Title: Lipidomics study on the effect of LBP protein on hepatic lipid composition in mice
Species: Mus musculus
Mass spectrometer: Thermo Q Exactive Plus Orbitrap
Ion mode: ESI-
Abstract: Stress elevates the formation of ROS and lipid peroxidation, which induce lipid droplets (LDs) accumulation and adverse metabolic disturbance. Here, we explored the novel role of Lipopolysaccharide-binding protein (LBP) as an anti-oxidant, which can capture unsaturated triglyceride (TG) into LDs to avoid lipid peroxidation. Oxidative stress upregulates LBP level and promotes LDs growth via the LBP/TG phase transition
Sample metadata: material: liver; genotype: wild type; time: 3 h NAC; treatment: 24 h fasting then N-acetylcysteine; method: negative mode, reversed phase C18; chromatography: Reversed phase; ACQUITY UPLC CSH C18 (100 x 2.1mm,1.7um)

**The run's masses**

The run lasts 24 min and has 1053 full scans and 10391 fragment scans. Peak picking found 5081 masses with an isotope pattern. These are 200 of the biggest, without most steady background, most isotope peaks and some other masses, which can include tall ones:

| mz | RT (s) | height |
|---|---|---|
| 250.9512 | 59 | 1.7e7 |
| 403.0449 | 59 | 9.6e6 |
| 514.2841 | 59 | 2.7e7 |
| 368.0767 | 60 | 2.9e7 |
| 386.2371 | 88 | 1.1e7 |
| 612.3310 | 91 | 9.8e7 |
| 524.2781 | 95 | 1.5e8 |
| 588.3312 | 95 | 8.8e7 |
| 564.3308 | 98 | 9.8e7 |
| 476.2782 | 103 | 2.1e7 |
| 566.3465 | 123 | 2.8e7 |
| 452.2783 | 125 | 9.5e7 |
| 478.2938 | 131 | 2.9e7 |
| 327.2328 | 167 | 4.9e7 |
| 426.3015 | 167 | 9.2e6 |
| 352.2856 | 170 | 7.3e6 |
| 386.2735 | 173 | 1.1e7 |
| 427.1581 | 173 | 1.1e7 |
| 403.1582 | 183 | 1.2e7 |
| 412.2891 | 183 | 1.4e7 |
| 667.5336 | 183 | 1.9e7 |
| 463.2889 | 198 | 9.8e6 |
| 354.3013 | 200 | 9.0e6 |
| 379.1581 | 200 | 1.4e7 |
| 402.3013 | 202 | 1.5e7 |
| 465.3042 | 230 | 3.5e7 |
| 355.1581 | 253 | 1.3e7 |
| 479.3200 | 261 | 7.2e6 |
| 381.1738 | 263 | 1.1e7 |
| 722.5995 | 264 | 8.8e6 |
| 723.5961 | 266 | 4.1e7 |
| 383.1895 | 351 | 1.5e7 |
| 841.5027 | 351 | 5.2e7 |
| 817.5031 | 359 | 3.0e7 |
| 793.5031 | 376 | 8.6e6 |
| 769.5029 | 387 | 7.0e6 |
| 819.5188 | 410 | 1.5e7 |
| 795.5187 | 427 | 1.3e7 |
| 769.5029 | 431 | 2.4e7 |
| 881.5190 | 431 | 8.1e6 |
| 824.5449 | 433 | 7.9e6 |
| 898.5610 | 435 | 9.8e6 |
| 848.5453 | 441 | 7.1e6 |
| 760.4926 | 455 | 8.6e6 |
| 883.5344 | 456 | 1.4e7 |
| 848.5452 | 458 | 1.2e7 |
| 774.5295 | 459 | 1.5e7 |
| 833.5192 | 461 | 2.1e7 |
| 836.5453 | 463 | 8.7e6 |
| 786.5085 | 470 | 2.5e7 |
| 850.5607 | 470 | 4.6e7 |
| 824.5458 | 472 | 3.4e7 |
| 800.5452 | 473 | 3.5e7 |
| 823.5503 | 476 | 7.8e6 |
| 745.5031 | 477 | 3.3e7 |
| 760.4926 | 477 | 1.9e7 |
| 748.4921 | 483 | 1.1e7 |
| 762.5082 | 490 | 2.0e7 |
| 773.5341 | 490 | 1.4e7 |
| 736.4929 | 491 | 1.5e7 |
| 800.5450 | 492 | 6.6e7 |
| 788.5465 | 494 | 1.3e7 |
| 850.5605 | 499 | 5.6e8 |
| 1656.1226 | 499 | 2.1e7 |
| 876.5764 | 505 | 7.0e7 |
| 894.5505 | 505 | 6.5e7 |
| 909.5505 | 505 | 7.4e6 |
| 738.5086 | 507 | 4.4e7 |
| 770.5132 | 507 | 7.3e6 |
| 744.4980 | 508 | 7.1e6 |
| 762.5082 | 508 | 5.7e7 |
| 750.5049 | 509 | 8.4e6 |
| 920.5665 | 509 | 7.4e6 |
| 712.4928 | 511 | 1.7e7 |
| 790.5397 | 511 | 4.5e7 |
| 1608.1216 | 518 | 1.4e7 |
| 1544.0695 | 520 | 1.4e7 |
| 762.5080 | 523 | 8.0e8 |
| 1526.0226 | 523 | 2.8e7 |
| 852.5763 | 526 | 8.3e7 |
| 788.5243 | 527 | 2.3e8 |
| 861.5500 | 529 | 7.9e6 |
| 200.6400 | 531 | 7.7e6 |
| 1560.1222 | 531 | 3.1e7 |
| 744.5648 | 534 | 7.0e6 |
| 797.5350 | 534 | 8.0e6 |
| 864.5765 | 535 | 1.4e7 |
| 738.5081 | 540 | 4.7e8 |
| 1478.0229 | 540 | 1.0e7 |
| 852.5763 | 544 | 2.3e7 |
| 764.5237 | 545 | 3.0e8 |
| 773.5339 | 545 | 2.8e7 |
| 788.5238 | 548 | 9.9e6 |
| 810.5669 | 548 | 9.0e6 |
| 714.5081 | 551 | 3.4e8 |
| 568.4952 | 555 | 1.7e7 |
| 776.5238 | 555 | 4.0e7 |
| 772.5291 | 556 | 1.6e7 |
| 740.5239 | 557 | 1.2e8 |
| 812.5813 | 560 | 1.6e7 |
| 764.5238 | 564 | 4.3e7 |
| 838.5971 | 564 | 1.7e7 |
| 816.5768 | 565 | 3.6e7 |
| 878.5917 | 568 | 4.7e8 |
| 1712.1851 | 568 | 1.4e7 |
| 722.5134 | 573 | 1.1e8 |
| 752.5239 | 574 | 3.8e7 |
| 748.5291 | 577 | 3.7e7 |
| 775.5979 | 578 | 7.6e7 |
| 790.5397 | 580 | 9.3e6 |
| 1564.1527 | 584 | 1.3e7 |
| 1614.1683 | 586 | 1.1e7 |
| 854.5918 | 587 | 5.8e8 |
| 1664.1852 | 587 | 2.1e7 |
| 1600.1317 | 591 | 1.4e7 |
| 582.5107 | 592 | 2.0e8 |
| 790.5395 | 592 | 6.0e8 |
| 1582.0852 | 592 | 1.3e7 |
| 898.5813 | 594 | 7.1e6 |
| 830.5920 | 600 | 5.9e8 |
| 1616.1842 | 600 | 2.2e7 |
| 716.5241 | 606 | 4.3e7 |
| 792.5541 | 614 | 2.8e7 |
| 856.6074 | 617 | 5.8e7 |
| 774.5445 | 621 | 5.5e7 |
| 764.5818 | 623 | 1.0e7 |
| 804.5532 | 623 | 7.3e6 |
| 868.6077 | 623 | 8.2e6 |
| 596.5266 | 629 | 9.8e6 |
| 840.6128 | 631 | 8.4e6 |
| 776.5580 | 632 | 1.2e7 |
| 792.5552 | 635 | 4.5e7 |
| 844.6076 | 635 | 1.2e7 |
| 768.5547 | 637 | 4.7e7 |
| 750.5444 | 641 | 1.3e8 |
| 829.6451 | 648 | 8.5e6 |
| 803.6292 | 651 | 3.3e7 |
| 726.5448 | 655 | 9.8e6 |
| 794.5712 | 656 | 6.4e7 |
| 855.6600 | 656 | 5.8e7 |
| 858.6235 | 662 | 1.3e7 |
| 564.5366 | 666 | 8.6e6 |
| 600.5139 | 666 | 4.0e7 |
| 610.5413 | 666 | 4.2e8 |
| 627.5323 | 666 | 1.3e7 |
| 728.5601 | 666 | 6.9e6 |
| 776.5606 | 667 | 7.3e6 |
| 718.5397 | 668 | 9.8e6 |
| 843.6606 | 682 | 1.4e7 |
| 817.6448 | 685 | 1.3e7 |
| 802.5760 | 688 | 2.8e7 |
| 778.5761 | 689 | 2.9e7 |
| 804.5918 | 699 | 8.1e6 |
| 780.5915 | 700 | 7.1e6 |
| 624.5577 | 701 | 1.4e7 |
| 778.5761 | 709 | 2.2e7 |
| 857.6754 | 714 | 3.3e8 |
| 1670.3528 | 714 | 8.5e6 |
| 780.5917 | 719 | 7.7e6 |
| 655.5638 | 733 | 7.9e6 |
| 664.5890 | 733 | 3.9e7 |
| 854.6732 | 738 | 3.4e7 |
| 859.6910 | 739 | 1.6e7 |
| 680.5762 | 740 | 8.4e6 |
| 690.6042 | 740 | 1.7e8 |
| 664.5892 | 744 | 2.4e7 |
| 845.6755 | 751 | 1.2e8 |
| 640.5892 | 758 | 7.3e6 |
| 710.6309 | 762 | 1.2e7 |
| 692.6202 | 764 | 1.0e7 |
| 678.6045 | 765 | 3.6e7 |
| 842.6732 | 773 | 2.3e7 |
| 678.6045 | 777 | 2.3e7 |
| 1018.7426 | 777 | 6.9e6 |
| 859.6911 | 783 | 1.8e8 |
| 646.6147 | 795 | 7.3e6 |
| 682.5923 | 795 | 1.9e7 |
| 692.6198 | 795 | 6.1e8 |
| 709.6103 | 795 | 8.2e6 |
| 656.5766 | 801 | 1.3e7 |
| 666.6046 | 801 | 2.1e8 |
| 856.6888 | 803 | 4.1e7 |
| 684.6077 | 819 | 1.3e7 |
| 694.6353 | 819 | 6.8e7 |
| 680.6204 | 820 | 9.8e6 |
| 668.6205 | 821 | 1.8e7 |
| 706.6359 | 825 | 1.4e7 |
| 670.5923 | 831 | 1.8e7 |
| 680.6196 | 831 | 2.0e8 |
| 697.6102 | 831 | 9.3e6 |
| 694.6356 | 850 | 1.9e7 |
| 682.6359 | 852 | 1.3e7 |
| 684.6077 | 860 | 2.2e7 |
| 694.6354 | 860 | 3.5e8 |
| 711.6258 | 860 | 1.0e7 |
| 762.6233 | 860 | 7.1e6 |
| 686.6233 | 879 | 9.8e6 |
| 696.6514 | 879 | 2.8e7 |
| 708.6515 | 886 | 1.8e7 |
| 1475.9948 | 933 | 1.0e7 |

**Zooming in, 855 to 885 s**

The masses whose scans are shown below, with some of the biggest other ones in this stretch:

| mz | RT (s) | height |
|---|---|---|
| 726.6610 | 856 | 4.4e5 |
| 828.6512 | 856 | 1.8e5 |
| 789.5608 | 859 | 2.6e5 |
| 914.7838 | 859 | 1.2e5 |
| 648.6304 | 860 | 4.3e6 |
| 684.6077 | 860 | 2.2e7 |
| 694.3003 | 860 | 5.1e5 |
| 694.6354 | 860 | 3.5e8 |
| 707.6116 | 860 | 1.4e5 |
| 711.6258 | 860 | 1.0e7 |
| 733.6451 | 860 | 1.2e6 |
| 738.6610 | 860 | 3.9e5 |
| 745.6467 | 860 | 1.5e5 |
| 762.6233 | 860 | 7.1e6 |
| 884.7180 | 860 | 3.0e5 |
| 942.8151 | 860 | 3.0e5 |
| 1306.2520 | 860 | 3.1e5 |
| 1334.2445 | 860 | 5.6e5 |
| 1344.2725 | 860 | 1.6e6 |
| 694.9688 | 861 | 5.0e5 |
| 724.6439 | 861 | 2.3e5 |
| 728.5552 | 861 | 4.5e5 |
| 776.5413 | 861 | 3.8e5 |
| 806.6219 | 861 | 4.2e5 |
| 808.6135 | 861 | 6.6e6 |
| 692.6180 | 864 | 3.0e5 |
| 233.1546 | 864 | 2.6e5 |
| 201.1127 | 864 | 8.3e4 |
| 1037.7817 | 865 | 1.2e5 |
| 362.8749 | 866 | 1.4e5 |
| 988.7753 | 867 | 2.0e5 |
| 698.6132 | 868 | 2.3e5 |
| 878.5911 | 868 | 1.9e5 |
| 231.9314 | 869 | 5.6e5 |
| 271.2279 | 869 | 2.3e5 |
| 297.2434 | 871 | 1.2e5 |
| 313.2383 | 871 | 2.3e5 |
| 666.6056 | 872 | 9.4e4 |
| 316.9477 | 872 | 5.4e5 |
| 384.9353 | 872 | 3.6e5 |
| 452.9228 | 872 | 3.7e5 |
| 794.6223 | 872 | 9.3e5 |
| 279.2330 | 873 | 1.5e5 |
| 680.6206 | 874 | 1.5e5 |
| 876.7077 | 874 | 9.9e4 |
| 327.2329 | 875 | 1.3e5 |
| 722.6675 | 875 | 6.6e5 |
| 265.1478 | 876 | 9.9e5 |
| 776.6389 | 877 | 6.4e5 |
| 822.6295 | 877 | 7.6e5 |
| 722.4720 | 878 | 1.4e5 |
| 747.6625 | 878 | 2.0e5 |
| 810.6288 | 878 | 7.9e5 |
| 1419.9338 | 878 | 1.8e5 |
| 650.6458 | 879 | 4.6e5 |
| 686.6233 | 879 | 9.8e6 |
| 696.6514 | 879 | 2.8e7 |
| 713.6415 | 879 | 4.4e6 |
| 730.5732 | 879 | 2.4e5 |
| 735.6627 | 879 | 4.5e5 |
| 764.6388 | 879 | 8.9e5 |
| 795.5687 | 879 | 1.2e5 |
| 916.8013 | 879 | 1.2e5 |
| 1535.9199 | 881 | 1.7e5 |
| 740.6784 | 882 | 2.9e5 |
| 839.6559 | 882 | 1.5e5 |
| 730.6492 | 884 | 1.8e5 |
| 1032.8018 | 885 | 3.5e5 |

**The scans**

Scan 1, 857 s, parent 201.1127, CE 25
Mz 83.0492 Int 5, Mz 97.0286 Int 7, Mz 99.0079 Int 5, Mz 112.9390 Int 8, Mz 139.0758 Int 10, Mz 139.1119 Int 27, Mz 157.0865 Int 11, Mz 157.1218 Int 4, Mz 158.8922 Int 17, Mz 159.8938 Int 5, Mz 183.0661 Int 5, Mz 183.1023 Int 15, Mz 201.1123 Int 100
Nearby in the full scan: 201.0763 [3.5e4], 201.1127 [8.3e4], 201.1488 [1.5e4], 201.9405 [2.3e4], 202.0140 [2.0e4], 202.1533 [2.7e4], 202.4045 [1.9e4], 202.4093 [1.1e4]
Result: Tentatively Sebacic acid, O=C(O)CCCCCCCCC(=O)O or a related isomer (C10H18O4, [M-H]-). Likely class: Fatty Acyls.
Fragment ions:
83.0492 C5H7O- (C5H10O3 lost)
97.0286 C5H5O2- (C5H12O2 lost)
99.0079 C4H3O3- (C6H14O lost)
139.0758 C8H11O2- (C2H6O2 lost)
139.1119 C9H15O- (CH2O3 lost)
157.0865 C8H13O3- (C2H4O lost)
183.1023 C10H15O3- (H2O lost)
201.1123 C10H17O4- (precursor)
Structure candidates for C10H18O4 [M-H]-, most likely first:
Sebacic acid, O=C(O)CCCCCCCCC(=O)O (0.32)
other (0.68)

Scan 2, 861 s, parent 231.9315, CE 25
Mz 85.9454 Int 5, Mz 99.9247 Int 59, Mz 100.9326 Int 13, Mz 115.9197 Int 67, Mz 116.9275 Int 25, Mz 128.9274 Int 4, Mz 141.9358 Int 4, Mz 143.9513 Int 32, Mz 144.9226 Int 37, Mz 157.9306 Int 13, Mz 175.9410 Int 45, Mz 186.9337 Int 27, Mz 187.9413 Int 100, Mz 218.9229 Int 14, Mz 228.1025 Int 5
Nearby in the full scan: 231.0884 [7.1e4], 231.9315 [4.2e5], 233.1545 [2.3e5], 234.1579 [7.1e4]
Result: Reads as inorganic or metal-containing ion.

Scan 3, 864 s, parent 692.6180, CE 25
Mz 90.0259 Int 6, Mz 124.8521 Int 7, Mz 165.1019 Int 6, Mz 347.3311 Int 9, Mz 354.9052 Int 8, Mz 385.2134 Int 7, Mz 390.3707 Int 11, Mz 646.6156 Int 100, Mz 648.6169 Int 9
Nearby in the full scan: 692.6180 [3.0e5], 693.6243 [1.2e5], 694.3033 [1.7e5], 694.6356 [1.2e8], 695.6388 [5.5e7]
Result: Ion formula C43H82NO5-; adduct and structure open. This scan alone may not settle the call.
Fragment ions:
347.3311 C24H43O-
646.6156 C42H80NO3- (CH2O2 lost)

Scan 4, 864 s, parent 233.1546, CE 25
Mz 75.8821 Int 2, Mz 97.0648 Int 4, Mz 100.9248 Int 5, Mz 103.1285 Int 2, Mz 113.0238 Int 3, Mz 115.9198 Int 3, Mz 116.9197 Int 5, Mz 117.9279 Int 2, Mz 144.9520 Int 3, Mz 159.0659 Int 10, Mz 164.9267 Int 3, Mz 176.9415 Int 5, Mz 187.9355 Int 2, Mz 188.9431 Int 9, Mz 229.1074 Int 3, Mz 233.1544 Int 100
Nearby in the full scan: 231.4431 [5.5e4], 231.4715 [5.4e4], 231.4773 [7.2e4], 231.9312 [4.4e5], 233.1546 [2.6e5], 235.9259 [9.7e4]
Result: Ion formula probably C15H21O2-. Another ion of the same compound would help confirm this.

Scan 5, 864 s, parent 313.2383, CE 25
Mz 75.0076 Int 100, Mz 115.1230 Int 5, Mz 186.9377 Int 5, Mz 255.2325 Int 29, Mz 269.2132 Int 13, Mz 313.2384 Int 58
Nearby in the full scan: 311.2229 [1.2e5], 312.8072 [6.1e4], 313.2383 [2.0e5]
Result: C18H33O4-; most likely C18H34O4 as [M-H]-. No structure assigned.

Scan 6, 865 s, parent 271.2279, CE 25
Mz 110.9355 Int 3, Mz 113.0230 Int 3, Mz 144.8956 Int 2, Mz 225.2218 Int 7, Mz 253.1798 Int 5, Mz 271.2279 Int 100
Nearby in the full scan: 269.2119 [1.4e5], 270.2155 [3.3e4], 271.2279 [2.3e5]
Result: Ion formula C16H31O3-; adduct and structure open.

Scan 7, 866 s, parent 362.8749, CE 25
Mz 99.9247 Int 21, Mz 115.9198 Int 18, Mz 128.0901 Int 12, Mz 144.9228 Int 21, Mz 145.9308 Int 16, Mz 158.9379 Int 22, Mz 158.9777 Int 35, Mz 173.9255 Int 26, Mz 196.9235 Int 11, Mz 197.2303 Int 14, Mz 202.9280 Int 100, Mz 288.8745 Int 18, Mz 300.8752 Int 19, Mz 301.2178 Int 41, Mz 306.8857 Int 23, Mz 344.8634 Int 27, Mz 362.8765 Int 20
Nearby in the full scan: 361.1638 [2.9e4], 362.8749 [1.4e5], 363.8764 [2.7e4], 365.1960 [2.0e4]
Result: Reads as inorganic or metal-containing ion.

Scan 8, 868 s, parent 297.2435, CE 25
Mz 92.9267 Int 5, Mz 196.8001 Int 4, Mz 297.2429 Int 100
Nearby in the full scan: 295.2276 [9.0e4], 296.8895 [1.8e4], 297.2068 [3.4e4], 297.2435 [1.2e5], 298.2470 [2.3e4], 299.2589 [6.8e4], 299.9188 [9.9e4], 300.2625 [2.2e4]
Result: Ion formula probably C18H33O3-. This scan alone may not settle the call.

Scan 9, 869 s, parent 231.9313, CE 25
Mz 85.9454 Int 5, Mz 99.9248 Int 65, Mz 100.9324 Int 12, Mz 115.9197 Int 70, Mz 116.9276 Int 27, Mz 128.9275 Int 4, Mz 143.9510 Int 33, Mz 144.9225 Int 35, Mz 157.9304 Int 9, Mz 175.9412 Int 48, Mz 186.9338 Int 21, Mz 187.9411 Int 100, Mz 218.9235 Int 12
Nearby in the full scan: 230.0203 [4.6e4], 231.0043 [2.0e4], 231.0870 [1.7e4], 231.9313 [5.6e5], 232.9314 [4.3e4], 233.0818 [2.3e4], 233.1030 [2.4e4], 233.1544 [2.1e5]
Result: Reads as inorganic or metal-containing ion.

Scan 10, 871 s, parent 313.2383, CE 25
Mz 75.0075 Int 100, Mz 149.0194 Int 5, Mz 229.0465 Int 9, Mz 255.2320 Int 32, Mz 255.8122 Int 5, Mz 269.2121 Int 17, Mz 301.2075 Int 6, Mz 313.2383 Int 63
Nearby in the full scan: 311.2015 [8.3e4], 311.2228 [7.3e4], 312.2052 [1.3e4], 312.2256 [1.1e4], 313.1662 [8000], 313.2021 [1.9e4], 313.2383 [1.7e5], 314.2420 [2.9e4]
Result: C18H33O4-; most likely C18H34O4 as [M-H]-. No structure assigned.

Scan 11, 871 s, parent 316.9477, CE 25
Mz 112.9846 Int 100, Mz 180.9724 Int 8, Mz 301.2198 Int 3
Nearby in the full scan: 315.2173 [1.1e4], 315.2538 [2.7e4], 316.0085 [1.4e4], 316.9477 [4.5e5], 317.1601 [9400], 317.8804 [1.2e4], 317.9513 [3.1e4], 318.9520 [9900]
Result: Reads as inorganic or metal-containing ion. This scan alone may not settle the call.

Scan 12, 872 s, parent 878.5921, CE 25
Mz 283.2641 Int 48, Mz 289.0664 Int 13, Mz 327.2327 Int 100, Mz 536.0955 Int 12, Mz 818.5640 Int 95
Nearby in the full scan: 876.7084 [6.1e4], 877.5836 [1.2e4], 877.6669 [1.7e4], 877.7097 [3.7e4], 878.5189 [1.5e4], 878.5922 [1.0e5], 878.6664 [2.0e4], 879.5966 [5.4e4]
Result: A weak lead: PC 40:6, C48H84NO8P, [M+HCOO]-.
Fragment ions:
283.2641 C18H35O2-
327.2327 C22H31O2-

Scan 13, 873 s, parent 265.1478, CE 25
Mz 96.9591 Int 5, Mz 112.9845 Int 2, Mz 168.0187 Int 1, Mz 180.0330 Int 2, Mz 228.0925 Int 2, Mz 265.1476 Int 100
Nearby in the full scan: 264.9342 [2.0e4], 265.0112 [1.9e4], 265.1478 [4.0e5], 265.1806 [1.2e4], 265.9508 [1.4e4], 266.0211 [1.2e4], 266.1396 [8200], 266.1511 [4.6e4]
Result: Ion formula probably C12H25O4S-.

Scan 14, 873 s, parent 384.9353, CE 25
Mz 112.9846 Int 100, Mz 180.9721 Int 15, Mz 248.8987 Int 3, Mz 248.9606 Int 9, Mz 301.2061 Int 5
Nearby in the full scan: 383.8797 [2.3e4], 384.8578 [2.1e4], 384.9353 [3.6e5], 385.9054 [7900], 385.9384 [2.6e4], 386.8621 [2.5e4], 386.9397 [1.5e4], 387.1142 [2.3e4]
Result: Likely salt cluster ion: C6O6F9Na2-.

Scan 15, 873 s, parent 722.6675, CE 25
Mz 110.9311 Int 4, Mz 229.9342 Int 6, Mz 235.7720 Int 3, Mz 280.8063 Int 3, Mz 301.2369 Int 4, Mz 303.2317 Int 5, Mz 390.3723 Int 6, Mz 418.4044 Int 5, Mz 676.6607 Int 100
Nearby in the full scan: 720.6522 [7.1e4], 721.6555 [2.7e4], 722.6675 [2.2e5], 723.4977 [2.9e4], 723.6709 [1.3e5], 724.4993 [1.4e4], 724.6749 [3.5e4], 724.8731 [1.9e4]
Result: Ion formula C45H88NO5-; adduct and structure open. Likely class: Sphingolipids.
Fragment ions:
303.2317 C20H31O2-
418.4044 C28H52NO-
676.6607 C44H86NO3- (CH2O2 lost)

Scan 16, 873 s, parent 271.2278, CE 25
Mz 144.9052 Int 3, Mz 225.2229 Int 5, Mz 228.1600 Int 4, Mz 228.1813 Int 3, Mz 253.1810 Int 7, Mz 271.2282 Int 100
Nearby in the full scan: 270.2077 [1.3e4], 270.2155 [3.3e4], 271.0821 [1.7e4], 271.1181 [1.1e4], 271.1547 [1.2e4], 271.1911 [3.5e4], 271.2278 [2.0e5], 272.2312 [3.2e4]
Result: Ion formula C16H31O3-; adduct and structure open.

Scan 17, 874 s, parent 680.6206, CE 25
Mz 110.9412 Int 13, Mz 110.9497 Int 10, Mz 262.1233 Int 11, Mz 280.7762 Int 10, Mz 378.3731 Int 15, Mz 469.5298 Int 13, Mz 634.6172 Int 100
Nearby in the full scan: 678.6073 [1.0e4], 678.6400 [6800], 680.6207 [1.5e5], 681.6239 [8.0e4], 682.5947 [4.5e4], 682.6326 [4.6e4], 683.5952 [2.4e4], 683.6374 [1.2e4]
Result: Ion formula C42H82NO5-; adduct and structure open. This scan alone may not settle the call.

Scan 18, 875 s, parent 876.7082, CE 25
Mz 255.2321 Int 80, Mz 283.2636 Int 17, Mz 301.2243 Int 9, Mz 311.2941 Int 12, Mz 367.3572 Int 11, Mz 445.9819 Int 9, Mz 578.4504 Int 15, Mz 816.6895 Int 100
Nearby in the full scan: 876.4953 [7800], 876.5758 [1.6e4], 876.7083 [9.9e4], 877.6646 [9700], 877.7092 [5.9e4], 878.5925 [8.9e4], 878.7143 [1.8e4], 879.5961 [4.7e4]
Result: Ion formula C49H99NO9P-; adduct and structure open.

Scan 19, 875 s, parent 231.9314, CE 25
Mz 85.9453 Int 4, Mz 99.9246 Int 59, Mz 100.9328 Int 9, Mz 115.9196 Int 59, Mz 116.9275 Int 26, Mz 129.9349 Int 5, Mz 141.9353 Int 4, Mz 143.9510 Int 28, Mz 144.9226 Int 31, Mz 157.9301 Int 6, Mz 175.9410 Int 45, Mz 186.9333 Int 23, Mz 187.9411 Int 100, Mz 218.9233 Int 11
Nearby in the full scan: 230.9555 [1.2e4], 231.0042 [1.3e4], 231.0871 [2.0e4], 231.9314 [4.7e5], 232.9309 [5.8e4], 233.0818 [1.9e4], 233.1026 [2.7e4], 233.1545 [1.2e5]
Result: Reads as inorganic or metal-containing ion.

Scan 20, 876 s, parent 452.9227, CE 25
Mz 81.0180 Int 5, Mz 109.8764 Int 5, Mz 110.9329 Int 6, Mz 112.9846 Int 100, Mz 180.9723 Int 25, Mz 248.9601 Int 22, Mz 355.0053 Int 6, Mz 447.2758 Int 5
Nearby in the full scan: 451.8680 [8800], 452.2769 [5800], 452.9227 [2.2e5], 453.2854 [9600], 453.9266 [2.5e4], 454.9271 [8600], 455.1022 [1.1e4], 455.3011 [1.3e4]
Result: Reads as inorganic or metal-containing ion.

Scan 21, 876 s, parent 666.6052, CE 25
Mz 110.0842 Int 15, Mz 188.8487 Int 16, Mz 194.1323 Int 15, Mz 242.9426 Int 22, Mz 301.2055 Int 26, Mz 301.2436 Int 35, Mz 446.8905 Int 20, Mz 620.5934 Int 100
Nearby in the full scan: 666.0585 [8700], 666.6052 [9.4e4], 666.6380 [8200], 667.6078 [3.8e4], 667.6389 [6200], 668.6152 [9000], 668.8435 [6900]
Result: Ion formula probably C41H80NO5-. This scan alone may not settle the call.

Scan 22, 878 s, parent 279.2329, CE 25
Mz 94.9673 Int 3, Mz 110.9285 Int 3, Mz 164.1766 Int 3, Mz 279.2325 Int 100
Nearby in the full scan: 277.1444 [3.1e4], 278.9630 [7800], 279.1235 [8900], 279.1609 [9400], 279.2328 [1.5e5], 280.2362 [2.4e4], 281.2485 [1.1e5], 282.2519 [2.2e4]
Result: Ion formula probably C18H31O2-. May be an in-source fragment.

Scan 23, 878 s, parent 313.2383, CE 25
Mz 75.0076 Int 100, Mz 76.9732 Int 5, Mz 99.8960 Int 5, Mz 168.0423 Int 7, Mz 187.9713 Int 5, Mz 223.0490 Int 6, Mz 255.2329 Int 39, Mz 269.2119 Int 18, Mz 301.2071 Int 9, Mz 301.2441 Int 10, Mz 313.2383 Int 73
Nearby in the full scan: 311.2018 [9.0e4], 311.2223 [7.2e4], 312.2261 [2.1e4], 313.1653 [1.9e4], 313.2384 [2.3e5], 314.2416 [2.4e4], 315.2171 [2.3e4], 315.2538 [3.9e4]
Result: C18H33O4-; most likely C18H34O4 as [M-H]-. No structure assigned.

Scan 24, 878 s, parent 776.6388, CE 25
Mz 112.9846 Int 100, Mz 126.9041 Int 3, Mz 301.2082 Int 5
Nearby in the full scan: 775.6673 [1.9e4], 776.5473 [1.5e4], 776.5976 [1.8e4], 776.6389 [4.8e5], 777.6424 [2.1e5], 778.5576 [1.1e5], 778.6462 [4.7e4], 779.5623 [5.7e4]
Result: Likely the lipid Cer 43:1;O2 (C43H85NO3, [M+CF3COO]-). Another ion of the same compound would help confirm this.
Fragment ions:
112.9846 C2F3O2-

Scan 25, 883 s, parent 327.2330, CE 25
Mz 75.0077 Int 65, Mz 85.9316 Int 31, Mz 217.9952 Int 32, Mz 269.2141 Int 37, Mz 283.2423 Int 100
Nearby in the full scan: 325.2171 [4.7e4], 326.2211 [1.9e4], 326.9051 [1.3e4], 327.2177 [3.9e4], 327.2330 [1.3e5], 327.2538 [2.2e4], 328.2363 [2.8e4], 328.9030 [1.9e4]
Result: Ion formula C22H31O2-; adduct and structure open. May be an in-source fragment.

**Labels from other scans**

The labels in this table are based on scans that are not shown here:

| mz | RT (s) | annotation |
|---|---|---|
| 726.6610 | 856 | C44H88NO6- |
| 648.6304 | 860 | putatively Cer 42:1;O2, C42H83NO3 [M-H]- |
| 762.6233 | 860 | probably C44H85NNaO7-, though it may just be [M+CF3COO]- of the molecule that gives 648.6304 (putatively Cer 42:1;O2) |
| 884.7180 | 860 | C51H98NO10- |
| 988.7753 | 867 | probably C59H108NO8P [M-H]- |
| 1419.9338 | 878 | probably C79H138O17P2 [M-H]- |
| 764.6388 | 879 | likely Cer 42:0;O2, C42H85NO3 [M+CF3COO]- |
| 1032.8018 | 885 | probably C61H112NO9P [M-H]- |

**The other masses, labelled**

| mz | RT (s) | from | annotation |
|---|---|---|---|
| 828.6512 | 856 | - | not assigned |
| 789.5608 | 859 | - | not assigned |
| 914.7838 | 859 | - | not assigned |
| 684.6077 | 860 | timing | probably [M+Cl]- of the molecule that gives 648.6304 (putatively Cer 42:1;O2) |
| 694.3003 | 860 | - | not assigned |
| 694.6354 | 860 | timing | probably [M+HCOO]- of the molecule that gives 648.6304 (putatively Cer 42:1;O2) |
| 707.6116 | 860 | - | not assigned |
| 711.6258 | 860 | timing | probably [M+NO3]- of the molecule that gives 648.6304 (putatively Cer 42:1;O2) |
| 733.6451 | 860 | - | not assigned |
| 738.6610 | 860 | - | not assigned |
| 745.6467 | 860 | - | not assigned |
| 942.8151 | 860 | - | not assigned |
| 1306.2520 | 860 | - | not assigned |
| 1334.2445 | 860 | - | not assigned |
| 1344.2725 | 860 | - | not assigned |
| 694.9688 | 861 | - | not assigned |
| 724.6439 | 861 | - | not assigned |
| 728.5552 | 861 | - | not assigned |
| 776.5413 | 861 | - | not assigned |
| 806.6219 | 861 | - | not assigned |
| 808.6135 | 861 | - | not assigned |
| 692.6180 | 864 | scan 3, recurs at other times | probably C43H82NO5- (perhaps background, or a peak's tail) |
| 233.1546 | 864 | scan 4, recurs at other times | tentatively C15H21O2- (perhaps background, or a peak's tail) |
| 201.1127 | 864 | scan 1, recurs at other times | tentatively Sebacic acid or an isomer, C10H18O4 [M-H]- (perhaps background, or a peak's tail) |
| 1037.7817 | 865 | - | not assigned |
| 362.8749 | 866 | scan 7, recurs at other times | probably an inorganic or metal-containing ion (perhaps background, or a peak's tail) |
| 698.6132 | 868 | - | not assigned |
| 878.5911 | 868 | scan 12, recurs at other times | tentatively PC 40:6, C48H84NO8P [M+HCOO]- (perhaps background, or a peak's tail) |
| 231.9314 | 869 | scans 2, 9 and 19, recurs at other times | probably an inorganic or metal-containing ion (perhaps background, or a peak's tail) |
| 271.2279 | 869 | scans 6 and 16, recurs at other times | probably C16H31O3- (perhaps background, or a peak's tail) |
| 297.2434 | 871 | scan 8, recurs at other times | tentatively C18H33O3- (perhaps background, or a peak's tail) |
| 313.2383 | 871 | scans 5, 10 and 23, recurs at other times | probably C18H34O4 [M-H]- (perhaps background, or a peak's tail) |
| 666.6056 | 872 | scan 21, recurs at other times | tentatively C41H80NO5- (perhaps background, or a peak's tail) |
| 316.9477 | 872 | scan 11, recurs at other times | probably an inorganic or metal-containing ion (perhaps background, or a peak's tail) |
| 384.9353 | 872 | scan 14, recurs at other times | probably a salt cluster ion (perhaps background, or a peak's tail) |
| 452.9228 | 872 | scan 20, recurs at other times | probably an inorganic or metal-containing ion (perhaps background, or a peak's tail) |
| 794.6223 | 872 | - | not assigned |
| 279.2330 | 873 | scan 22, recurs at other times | tentatively C18H31O2- (perhaps background, or a peak's tail) |
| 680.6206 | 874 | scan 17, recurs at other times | probably C42H82NO5- (perhaps background, or a peak's tail) |
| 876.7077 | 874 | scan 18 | probably C49H99NO9P- |
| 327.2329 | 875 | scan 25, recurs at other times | probably C22H31O2- (perhaps background, or a peak's tail) |
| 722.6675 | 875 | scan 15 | C45H88NO5- |
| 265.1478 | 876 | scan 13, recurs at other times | tentatively C12H25O4S- (perhaps background, or a peak's tail) |
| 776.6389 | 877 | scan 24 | likely Cer 43:1;O2, C43H85NO3 [M+CF3COO]- |
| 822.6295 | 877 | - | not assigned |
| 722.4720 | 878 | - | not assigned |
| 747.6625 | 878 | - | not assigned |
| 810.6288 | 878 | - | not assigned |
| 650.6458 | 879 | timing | probably [M-H]- of the molecule that gives 764.6388 (likely Cer 42:0;O2) |
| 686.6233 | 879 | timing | probably [M+Cl]- of the molecule that gives 764.6388 (likely Cer 42:0;O2) |
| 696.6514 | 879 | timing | probably [M+HCOO]- of the molecule that gives 764.6388 (likely Cer 42:0;O2) |
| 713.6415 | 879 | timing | probably [M+NO3]- of the molecule that gives 764.6388 (likely Cer 42:0;O2) |
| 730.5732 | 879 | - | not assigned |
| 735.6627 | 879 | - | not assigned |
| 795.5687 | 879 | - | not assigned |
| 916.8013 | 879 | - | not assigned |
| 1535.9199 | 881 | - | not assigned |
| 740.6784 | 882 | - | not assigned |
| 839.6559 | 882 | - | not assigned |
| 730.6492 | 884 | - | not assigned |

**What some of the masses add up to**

- At 860 s, 4 masses probably come from one molecule, putatively Cer 42:1;O2 (C42H83NO3): 648.6304 [M-H]-, 694.6354 [M+HCOO]-, 684.6077 [M+Cl]- and 711.6258 [M+NO3]-.
- At 879 s, 5 masses probably come from one molecule, likely Cer 42:0;O2 (C42H85NO3): 764.6388 [M+CF3COO]-, 650.6458 [M-H]-, 696.6514 [M+HCOO]-, 686.6233 [M+Cl]- and 713.6415 [M+NO3]-.